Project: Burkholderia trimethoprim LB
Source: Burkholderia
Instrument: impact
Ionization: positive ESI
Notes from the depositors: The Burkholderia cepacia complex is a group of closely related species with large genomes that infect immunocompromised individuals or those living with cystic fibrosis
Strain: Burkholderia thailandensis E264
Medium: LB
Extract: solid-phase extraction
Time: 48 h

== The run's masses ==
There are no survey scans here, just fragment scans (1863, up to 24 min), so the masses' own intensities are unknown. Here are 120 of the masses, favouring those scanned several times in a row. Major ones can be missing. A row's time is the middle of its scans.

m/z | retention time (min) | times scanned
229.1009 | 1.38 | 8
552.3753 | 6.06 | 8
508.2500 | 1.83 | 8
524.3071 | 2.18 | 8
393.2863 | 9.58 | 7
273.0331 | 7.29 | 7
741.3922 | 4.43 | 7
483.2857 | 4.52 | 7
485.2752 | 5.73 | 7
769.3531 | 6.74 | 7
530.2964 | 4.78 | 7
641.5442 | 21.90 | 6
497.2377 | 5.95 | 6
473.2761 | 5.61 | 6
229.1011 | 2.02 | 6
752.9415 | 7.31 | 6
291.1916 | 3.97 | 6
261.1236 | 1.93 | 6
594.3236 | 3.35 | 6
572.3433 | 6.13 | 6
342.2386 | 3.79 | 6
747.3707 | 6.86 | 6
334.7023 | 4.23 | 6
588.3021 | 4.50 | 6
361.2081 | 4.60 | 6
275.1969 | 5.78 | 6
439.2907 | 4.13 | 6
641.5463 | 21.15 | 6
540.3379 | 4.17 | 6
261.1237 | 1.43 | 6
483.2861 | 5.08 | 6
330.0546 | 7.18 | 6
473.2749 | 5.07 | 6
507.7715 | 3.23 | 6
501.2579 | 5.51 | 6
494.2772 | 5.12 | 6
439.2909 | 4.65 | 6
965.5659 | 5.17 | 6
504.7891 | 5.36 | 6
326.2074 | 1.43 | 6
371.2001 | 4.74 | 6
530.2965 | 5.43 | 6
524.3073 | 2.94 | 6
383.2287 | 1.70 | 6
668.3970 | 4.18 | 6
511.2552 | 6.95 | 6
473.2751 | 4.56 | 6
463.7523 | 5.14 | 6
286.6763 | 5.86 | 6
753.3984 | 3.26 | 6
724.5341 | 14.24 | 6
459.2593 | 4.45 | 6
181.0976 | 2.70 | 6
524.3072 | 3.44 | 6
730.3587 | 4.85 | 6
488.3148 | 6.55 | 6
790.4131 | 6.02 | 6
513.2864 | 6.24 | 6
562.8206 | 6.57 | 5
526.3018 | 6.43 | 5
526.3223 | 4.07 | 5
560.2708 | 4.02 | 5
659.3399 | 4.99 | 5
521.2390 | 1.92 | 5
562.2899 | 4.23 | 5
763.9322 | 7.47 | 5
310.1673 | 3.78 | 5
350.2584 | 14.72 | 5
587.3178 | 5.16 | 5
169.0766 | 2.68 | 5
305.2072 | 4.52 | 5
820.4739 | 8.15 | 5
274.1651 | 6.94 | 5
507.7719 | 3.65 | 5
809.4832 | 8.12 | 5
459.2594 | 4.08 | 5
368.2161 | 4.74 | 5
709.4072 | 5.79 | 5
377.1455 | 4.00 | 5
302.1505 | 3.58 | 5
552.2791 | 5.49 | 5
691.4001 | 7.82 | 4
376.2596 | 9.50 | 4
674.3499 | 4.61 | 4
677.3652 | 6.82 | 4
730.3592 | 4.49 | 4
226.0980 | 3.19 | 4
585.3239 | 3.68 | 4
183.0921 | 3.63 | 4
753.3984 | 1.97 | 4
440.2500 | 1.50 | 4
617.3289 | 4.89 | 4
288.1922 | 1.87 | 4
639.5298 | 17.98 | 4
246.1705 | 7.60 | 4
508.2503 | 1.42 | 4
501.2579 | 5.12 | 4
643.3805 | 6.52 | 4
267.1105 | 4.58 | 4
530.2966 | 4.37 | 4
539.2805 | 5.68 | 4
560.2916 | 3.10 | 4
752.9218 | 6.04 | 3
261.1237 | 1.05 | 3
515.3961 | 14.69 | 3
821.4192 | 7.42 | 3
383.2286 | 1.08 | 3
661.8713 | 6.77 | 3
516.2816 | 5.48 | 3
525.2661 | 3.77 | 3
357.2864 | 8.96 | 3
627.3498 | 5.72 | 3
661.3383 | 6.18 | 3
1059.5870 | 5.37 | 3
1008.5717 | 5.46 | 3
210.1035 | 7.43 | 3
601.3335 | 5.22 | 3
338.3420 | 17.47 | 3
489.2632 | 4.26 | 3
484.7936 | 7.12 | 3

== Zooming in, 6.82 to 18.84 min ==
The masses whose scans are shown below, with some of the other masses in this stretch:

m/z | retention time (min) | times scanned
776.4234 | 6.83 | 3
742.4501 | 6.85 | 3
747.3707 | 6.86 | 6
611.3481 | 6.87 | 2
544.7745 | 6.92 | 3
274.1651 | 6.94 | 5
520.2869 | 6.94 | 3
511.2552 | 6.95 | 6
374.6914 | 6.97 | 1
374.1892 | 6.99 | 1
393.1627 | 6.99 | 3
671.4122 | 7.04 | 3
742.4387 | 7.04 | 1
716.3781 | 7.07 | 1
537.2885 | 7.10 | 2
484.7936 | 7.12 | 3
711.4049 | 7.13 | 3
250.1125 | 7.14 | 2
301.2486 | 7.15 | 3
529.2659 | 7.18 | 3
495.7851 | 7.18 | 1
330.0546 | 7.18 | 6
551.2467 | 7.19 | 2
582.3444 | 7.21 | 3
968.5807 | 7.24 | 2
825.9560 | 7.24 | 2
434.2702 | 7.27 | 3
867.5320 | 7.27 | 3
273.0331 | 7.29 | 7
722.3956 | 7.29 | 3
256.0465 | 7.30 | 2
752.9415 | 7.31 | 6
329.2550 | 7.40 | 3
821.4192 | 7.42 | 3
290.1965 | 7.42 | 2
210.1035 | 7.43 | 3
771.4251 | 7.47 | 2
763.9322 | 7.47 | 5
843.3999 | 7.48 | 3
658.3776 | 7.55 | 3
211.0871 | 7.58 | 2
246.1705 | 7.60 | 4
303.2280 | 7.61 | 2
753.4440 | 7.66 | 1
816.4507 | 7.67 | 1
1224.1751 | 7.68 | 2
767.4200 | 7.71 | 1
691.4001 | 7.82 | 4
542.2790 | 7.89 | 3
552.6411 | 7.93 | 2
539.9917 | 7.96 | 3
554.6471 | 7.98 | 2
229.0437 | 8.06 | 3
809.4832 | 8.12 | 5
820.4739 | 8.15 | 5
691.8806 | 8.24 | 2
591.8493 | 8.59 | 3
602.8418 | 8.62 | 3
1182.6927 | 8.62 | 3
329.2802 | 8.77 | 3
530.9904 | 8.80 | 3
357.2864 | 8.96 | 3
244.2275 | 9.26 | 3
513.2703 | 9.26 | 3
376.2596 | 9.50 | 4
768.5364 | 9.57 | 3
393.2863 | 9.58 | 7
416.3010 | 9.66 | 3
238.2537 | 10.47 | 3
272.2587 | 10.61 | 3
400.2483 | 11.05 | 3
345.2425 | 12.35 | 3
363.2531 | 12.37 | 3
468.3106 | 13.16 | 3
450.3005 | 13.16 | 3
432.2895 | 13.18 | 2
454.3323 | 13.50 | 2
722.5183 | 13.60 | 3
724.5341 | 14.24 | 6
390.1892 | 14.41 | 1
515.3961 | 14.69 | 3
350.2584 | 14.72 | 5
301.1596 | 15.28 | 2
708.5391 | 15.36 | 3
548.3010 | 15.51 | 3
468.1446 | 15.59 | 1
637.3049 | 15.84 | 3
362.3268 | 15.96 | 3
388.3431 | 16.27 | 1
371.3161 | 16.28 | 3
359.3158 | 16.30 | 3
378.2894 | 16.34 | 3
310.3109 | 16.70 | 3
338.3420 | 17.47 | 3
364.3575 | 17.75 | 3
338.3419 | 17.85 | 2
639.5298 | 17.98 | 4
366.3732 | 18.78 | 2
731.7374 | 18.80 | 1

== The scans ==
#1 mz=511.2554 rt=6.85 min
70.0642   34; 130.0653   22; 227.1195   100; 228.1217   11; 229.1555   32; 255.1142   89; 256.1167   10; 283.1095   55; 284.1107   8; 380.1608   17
Likely formula C27H34N4O6 ([M+H]+, ion C27H35N4O6+).
Peaks:
  130.0653 = C9H8N+
  227.1195 = C14H15N2O+
  229.1555 = C11H21N2O3+
  255.1142 = C15H15N2O2+
  283.1095 = C16H15N2O3+
  380.1608 = C21H22N3O4+

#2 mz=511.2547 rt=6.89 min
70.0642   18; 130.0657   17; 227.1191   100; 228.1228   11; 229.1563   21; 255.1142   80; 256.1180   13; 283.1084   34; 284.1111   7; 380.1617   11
Likely formula C27H34N4O6 ([M+H]+, ion C27H35N4O6+).
Peaks:
  130.0657 = C9H8N+
  227.1191 = C14H15N2O+
  229.1563 = C11H21N2O3+
  255.1142 = C15H15N2O2+
  283.1084 = C16H15N2O3+
  380.1617 = C21H22N3O4+

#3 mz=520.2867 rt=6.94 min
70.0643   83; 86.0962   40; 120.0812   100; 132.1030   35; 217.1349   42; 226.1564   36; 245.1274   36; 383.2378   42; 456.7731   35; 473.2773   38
Fragments with one fitting formula: 132.1030 C6H14NO2+, 86.0962 C5H12N+. Formula: undetermined. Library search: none.

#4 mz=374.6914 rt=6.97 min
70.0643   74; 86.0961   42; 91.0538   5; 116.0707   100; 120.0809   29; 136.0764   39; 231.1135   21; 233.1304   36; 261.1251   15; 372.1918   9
Fragments with one fitting formula: 136.0764 C8H10NO+, 116.0707 C5H10NO2+, 86.0961 C5H12N+. Formula: undetermined. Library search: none.

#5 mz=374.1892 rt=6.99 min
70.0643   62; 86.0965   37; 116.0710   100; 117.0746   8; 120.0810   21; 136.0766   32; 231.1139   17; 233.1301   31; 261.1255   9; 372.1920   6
Fragments with one fitting formula: 136.0766 C8H10NO+, 116.0710 C5H10NO2+, 86.0965 C5H12N+. Formula: undetermined. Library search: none.

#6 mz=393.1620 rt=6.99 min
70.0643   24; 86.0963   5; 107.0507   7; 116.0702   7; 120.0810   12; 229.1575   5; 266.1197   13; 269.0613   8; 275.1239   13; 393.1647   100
Fragments with one fitting formula: 116.0702 C5H10NO2+, 86.0963 C5H12N+. Formula: undetermined. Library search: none.

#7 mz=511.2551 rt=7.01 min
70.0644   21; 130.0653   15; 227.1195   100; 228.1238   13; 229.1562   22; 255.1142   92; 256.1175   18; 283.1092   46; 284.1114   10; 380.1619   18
Likely formula C27H34N4O6 ([M+H]+, ion C27H35N4O6+).
Peaks:
  70.0644 = C4H8N+
  130.0653 = C9H8N+
  227.1195 = C14H15N2O+
  229.1562 = C11H21N2O3+
  255.1142 = C15H15N2O2+
  283.1092 = C16H15N2O3+
  380.1619 = C21H22N3O4+

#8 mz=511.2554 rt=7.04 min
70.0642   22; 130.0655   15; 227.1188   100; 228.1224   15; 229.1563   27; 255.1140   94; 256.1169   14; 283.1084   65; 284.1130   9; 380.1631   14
Likely formula C27H34N4O6 ([M+H]+, ion C27H35N4O6+).
Peaks:
  130.0655 = C9H8N+
  227.1188 = C14H15N2O+
  229.1563 = C11H21N2O3+
  255.1140 = C15H15N2O2+
  283.1084 = C16H15N2O3+
  380.1631 = C21H22N3O4+

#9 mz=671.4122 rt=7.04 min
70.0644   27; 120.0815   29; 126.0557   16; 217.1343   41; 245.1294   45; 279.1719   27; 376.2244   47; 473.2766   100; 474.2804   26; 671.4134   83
[M+H]+ of C35H54N6O7; a weak lead is CC(C)CC(NC(=O)C(Cc1ccccc1)NC(=O)C1CCCN1C(=O)C1CCCN1C(=O)C(NC(=O)C(N)C(C)C)C(C)C)C(=O)O or something close to it.
Peaks:
  126.0557 = C6H8NO2+
  217.1343 = C13H17N2O+
  245.1294 = C14H17N2O2+
  279.1719 = C15H23N2O3+
  376.2244 = C20H30N3O4+
  473.2766 = C25H37N4O5+
  671.4134 = precursor

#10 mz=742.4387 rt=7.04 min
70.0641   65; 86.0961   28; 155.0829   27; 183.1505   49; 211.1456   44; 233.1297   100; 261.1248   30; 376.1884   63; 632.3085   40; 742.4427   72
Likely formula C39H59N5O9 ([M+H]+, ion C39H60N5O9+).
Peaks:
  86.0961 = C5H12N+
  155.0829 = C7H11N2O2+
  211.1456 = C11H19N2O2+
  233.1297 = C13H17N2O2+
  261.1248 = C14H17N2O3+
  376.1884 = C19H26N3O5+
  742.4427 = precursor

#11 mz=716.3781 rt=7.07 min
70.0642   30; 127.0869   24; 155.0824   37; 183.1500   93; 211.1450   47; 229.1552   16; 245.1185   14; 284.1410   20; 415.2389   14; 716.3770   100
Fragments with one fitting formula: 155.0824 C7H11N2O2+. Formula: undetermined. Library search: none.

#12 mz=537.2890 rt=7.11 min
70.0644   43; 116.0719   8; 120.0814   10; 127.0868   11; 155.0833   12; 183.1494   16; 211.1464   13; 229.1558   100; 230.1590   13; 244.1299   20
Formula: undetermined. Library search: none.

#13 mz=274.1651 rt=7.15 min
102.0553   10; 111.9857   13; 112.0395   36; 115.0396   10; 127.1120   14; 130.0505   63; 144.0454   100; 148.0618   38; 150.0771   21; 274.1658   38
Likely formula C13H23NO5 ([M+H]+, ion C13H24NO5+). Class: Carboxylic acids and derivatives.
Structure candidates for C13H23NO5 [M+H]+, most likely first:
  Glu-C8:0, CCCCCCCC(=O)NC(CCC(=O)O)C(=O)O 27%
  other 73%
Peaks:
  102.0553 = C4H8NO2+
  112.0395 = C5H6NO2+
  115.0396 = C5H7O3+
  127.1120 = C8H15O+
  130.0505 = C5H8NO3+
  144.0454 = C9H6NO+
  148.0618 = C5H10NO4+
  150.0771 = C5H12NO4+
  274.1658 = precursor

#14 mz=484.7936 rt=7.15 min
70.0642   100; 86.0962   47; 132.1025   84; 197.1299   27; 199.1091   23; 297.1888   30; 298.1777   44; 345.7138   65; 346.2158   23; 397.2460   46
Fragments with one fitting formula: 132.1025 C6H14NO2+, 86.0962 C5H12N+. Formula: undetermined. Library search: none.

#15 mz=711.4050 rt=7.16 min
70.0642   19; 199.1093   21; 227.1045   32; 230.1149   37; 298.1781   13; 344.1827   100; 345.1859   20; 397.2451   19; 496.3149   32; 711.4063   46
Formula: undetermined. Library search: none.

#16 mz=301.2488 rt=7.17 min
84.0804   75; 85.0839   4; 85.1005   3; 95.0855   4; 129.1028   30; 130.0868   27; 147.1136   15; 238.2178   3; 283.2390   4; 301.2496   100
Tentatively Lys-C10:0, CCCCCCCCCC(=O)NC(CCCCN)C(=O)O (C16H32N2O3, [M+H]+).
Structure candidates for C16H32N2O3 [M+H]+, most likely first:
  Lys-C10:0, CCCCCCCCCC(=O)NC(CCCCN)C(=O)O 66%
  other 34%
Peaks:
  84.0804 = C5H10N+
  95.0855 = C7H11+
  129.1028 = C6H13N2O+
  130.0868 = C6H12NO2+
  147.1136 = C6H15N2O2+
  238.2178 = C15H28NO+
  283.2390 = C16H31N2O2+
  301.2496 = precursor

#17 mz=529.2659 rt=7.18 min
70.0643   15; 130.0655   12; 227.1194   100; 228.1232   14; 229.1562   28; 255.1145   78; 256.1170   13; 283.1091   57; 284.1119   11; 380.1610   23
Likely formula C27H36N4O7 ([M+H]+, ion C27H37N4O7+). Another ion of the same compound would help confirm this.
Peaks:
  130.0655 = C9H8N+
  227.1194 = C14H15N2O+
  229.1562 = C11H21N2O3+
  255.1145 = C15H15N2O2+
  283.1091 = C16H15N2O3+
  380.1610 = C21H22N3O4+

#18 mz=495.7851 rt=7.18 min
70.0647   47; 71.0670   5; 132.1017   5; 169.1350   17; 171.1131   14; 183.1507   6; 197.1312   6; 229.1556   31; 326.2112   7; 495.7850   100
Fragments with one fitting formula: 169.1350 C9H17N2O+, 70.0647 C4H8N+. Formula: undetermined. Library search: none.

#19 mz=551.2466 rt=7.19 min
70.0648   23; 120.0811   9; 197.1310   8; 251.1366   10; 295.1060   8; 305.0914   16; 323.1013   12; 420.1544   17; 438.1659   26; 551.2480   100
Elutes with scan 17, and the two masses fit one molecule, C27H36N4O7, as [M+H]+ there and [M+Na]+ here. That would make the ion C27H36N4NaO7+.
Peaks:
  70.0648 = C4H8N+
  305.0914 = C16H14N2NaO3+
  420.1544 = C21H23N3NaO5+
  551.2480 = precursor

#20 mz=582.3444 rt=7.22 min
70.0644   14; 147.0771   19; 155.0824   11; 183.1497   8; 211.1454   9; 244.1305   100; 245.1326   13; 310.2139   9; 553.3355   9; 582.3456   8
Fragments with one fitting formula: 155.0824 C7H11N2O2+, 147.0771 C5H11N2O3+. Formula: undetermined. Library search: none.

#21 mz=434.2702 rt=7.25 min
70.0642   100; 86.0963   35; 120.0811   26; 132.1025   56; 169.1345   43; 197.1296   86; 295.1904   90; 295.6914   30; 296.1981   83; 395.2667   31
Fragments with one fitting formula: 169.1345 C9H17N2O+, 132.1025 C6H14NO2+, 86.0963 C5H12N+. Formula: undetermined. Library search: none.

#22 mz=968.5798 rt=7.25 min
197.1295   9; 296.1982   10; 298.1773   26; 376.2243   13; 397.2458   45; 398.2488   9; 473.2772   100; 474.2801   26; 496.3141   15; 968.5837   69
[M+H]+ of C49H77N9O11; a weak lead is CC(C)CC(NC(=O)C(Cc1ccccc1)NC(=O)C1CCCN1C(=O)C1CCCN1C(=O)C(NC(=O)C(NC(=O)C(NC(=O)C1CCCN1C(=O)C(N)C(C)O)C(C)C)C(C)C)C(C)C)C(=O)O or something close to it.
Structure candidates for C49H77N9O11 [M+H]+, most likely first:
  CC(C)CC(NC(=O)C(Cc1ccccc1)NC(=O)C1CCCN1C(=O)C1CCCN1C(=O)C(NC(=O)C(NC(=O)C(NC(=O)C1CCCN1C(=O)C(N)C(C)O)C(C)C)C(C)C)C(C)C)C(=O)O 38%
  other 62%
Peaks:
  197.1295 = C10H17N2O2+
  296.1982 = C15H26N3O3+
  968.5837 = precursor

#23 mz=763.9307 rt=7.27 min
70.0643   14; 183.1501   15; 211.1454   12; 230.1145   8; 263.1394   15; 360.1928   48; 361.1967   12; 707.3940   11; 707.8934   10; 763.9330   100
Formula: undetermined. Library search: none.

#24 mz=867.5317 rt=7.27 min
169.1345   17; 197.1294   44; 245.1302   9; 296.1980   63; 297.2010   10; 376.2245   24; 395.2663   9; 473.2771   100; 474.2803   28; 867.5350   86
Tentative composition C45H71N8O9+.
Peaks:
  169.1345 = C9H17N2O+
  197.1294 = C10H17N2O2+
  245.1302 = C14H17N2O2+
  296.1980 = C15H26N3O3+
  867.5350 = precursor

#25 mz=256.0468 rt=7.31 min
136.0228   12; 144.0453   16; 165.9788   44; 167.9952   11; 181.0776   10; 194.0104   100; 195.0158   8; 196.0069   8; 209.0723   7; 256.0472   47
Likely 2-[2-(1,3-benzothiazol-2-ylsulfanyl)ethoxy]ethanol, OCCOCCSc1nc2ccccc2s1 (C11H13NO2S2, [M+H]+).
Structure candidates for C11H13NO2S2 [M+H]+, most likely first:
  2-[2-(1,3-benzothiazol-2-ylsulfanyl)ethoxy]ethanol, OCCOCCSc1nc2ccccc2s1 78%
  other 22%
Peaks:
  136.0228 = C7H6NS+ (piece *c1nc2ccccc2s1)
  144.0453 = C9H6NO+
  165.9788 = C7H4NS2+ (piece *Sc1nc2ccccc2s1)
  167.9952 = C7H6NS2+ (piece *Sc1nc2ccccc2s1)
  194.0104 = C9H8NS2+ (piece *CCSc1nc2ccccc2s1)
  256.0472 = precursor

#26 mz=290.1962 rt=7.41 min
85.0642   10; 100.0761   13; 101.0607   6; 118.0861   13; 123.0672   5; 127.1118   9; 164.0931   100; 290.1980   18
Ranked ion formulas (unconfirmed): C14H28NO5+, score 0.83. If C14H28NO5+: assigned ions: 164.0931 C6H14NO4+, 127.1118 C8H15O+, 118.0861 C5H12NO2+, 101.0607 C5H9O2+, 100.0761 C5H10NO+, 85.0642 C5H9O+. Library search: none.

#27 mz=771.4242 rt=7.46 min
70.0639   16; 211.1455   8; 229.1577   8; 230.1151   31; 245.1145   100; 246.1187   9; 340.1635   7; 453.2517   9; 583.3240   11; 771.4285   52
Formula: undetermined. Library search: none.

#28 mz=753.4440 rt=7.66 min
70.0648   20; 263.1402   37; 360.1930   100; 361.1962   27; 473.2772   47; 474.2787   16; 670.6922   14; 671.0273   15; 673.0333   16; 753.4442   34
Fragments with one fitting formula: 70.0648 C4H8N+. Formula: undetermined. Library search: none.

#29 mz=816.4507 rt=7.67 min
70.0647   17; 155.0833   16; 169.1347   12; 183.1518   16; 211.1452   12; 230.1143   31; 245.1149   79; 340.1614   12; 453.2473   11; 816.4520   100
Fragments with one fitting formula: 169.1347 C9H17N2O+, 70.0647 C4H8N+. Formula: undetermined. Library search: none.

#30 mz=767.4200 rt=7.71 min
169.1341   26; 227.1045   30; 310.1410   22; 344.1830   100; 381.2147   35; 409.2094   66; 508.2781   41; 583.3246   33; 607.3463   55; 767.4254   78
Formula: undetermined. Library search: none.

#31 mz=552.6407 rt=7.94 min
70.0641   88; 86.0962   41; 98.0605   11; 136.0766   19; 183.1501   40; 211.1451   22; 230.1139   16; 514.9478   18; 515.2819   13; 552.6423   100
Fragments with one fitting formula: 136.0766 C8H10NO+, 98.0605 C5H8NO+, 86.0962 C5H12N+. Formula: undetermined. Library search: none.

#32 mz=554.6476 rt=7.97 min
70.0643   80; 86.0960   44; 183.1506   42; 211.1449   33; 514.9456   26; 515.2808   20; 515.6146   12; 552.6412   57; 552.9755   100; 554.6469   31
Fragments with one fitting formula: 86.0960 C5H12N+. Formula: undetermined. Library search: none.

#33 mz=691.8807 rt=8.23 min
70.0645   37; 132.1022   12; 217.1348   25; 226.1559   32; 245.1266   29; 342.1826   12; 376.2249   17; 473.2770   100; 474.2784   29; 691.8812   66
Formula: undetermined. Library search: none.

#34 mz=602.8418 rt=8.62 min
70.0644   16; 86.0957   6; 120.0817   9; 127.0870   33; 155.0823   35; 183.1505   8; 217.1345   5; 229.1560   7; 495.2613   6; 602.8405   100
Fragments with one fitting formula: 155.0823 C7H11N2O2+, 127.0870 C6H11N2O+. Formula: undetermined. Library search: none.

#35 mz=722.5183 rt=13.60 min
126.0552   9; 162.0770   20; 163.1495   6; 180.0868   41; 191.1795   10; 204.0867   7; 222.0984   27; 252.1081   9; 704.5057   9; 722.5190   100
Likely formula C41H71NO9 ([M+H]+, ion C41H72NO9+).
Structure candidates for C41H71NO9 [M+H]+, most likely first:
  CC(CC(O)C(O)C(O)C(O)COC1C(N)C(O)C(O)C1(O)CO)C1CCC2(C)C1CCC1(C)C2CCC2C3(C)CCCC(C)(C)C3C=CC21C (in silico) 17%
  other 83%
Peaks:
  126.0552 = C6H8NO2+
  162.0770 = C6H12NO4+
  163.1495 = C12H19+
  180.0868 = C6H14NO5+
  191.1795 = C14H23+
  204.0867 = C8H14NO5+
  222.0984 = C8H16NO6+
  252.1081 = C9H18NO7+
  722.5190 = precursor

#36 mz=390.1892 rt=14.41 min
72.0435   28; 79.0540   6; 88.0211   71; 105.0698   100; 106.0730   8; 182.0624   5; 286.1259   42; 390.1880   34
Fragments with one fitting formula: 105.0698 C8H9+, 79.0540 C6H7+. Formula: undetermined. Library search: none.

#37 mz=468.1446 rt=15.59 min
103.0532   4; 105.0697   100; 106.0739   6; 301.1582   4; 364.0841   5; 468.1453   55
Fragments with one fitting formula: 105.0697 C8H9+. Ranked ion formulas (unconfirmed): C20H26N3O8S+, score 0.23. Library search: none.

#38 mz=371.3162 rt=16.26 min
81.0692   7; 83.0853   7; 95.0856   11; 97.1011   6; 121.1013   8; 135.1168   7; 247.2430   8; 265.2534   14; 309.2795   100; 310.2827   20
[M+H]+ of C22H42O4; a weak lead is 2-(2-hydroxyethoxy)ethyl (Z)-octadec-9-enoate, CCCCCCCCC=CCCCCCCCC(=O)OCCOCCO or something close to it.
Peaks:
  83.0853 = C6H11+
  95.0856 = C7H11+
  97.1011 = C7H13+
  121.1013 = C9H13+
  135.1168 = C10H15+
  265.2534 = C18H33O+
  309.2795 = C20H37O2+

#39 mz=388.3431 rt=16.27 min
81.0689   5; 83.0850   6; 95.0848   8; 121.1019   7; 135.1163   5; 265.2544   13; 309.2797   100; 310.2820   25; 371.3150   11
Comes out with scan 38, and the two masses fit one molecule, C22H42O4, as [M+H]+ there and [M+NH4]+ here. The ion is then C22H46NO4+.
Peaks:
  83.0850 = C6H11+
  121.1019 = C9H13+
  309.2797 = C20H37O2+

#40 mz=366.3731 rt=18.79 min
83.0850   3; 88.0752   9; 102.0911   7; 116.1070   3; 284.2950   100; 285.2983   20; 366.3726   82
Likely N-cyclohexyloctadecanamide, CCCCCCCCCCCCCCCCCC(=O)NC1CCCCC1 or a close isomer (C24H47NO, [M+H]+).
Peaks:
  88.0752 = C4H10NO+
  102.0911 = C5H12NO+
  284.2950 = C18H38NO+
  366.3726 = precursor

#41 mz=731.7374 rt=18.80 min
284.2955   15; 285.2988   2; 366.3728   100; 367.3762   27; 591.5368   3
Elutes with scan 40, and together they fit one molecule, C24H47NO, as [M+H]+ there and [2M+H]+ here. The ion is then C48H95N2O2+.
Peaks:
  284.2955 = C18H38NO+
  366.3728 = C24H48NO+

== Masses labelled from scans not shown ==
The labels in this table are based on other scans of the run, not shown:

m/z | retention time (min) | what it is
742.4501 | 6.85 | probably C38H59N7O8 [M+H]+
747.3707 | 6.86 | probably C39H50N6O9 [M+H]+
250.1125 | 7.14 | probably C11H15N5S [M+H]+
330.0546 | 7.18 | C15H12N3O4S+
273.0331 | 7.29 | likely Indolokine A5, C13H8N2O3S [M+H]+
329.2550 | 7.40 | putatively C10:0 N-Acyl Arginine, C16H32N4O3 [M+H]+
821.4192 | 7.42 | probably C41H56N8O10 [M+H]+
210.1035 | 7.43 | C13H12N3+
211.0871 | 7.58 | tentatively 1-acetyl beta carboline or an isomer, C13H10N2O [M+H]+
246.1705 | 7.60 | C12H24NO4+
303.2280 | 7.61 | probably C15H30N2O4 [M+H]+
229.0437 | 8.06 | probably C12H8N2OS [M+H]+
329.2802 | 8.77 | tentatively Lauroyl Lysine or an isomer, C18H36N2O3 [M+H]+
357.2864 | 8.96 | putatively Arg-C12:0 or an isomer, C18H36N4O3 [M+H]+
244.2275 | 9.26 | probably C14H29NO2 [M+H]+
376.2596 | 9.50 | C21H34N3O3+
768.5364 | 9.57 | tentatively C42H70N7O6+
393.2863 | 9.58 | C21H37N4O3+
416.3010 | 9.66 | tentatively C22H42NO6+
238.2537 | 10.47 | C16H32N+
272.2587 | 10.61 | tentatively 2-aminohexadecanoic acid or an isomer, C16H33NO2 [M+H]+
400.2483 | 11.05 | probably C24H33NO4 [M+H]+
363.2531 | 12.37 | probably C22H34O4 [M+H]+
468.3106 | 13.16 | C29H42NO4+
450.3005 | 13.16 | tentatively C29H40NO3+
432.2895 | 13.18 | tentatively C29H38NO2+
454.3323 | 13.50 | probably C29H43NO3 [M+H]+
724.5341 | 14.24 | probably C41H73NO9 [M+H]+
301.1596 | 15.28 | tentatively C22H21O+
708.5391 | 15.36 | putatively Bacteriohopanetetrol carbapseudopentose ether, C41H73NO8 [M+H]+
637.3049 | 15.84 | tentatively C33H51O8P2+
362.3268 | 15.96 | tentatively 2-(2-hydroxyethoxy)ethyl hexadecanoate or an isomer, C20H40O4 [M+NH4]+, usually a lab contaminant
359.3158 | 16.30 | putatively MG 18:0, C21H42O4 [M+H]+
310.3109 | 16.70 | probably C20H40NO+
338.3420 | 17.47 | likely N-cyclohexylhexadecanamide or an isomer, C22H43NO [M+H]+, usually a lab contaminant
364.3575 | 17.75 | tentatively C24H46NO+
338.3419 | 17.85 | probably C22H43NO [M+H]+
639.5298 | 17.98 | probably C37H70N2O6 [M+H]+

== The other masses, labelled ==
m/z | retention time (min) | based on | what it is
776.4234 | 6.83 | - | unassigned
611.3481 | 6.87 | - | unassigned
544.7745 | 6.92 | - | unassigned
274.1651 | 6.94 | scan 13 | probably C13H23NO5 [M+H]+
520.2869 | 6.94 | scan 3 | unassigned
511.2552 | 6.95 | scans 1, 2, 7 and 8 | probably C27H34N4O6 [M+H]+
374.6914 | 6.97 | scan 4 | unassigned
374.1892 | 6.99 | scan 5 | unassigned
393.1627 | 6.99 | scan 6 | unassigned
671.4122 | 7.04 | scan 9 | tentatively CC(C)CC(NC(=O)C(Cc1ccccc1)NC(=O)C1CCCN1C(=O)C1CCCN1C(=O)C(NC(=O)C(N)C(C)C)C(C)C)C(=O)O or an isomer, C35H54N6O7 [M+H]+
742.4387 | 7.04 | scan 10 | probably C39H59N5O9 [M+H]+
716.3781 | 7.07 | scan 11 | unassigned
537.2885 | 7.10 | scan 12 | unassigned
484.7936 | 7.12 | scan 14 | unassigned
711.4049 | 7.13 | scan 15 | unassigned
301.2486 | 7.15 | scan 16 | tentatively Lys-C10:0, C16H32N2O3 [M+H]+
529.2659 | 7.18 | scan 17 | probably C27H36N4O7 [M+H]+
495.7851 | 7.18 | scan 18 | unassigned
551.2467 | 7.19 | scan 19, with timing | probably [M+Na]+ of the molecule that gives 529.2659 (C27H36N4O7)
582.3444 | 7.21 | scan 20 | unassigned
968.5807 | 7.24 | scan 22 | tentatively CC(C)CC(NC(=O)C(Cc1ccccc1)NC(=O)C1CCCN1C(=O)C1CCCN1C(=O)C(NC(=O)C(NC(=O)C(NC(=O)C1CCCN1C(=O)C(N)C(C)O)C(C)C)C(C)C)C(C)C)C(=O)O or an isomer, C49H77N9O11 [M+H]+
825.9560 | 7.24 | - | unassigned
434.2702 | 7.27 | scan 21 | unassigned
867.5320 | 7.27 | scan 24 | tentatively C45H71N8O9+
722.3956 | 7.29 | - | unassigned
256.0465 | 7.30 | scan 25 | likely 2-[2-(1,3-benzothiazol-2-ylsulfanyl)ethoxy]ethanol, C11H13NO2S2 [M+H]+, usually a lab contaminant
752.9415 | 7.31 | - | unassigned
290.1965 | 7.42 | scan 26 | unassigned
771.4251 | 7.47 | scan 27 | unassigned
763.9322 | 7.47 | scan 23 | unassigned
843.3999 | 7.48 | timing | probably [M+Na]+ of the molecule that gives 821.4192 (C41H56N8O10)
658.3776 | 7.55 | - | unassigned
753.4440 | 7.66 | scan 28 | unassigned
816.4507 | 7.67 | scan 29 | unassigned
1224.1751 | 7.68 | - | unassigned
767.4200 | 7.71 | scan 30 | unassigned
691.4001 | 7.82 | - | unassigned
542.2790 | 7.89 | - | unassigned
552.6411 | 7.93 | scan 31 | unassigned
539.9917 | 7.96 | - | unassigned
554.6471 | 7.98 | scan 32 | unassigned
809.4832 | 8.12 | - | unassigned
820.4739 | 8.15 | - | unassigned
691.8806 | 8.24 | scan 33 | unassigned
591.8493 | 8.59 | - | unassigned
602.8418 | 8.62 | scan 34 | unassigned
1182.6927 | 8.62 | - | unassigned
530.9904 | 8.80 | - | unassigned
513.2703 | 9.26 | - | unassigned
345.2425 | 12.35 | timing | probably [M+H-H2O]+ of the molecule that gives 363.2531 (C22H34O4)
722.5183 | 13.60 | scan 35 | probably C41H71NO9 [M+H]+
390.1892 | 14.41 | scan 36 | unassigned
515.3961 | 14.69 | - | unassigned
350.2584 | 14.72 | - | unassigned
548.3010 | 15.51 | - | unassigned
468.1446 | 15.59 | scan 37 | unassigned
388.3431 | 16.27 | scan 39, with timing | probably [M+NH4]+ of the molecule that gives 371.3161 (C22H42O4), usually a lab contaminant
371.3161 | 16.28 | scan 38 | tentatively 2-(2-hydroxyethoxy)ethyl (Z)-octadec-9-enoate or an isomer, C22H42O4 [M+H]+, usually a lab contaminant
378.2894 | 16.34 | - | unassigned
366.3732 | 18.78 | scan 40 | likely N-cyclohexyloctadecanamide or an isomer, C24H47NO [M+H]+, usually a lab contaminant
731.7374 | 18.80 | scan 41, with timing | probably [2M+H]+ of the molecule that gives 366.3732 (likely N-cyclohexyloctadecanamide or an isomer), usually a lab contaminant

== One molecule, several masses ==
- At 7.18 min, 2 masses probably come from one molecule, C27H36N4O7: 529.2659 [M+H]+ and 551.2467 [M+Na]+.
- At 7.42 min, 2 masses probably come from one molecule, C41H56N8O10: 821.4192 [M+H]+ and 843.3999 [M+Na]+.
- At 12.37 min, 2 masses probably come from one molecule, C22H34O4: 363.2531 [M+H]+ and 345.2425 [M+H-H2O]+.
- At 16.28 min, 2 masses probably come from one molecule, tentatively 2-(2-hydroxyethoxy)ethyl (Z)-octadec-9-enoate or an isomer (C22H42O4), usually a lab contaminant: 371.3161 [M+H]+ and 388.3431 [M+NH4]+.
- At 18.78 min, 2 masses probably come from one molecule, likely N-cyclohexyloctadecanamide or an isomer (C24H47NO), usually a lab contaminant: 366.3732 [M+H]+ and 731.7374 [2M+H]+.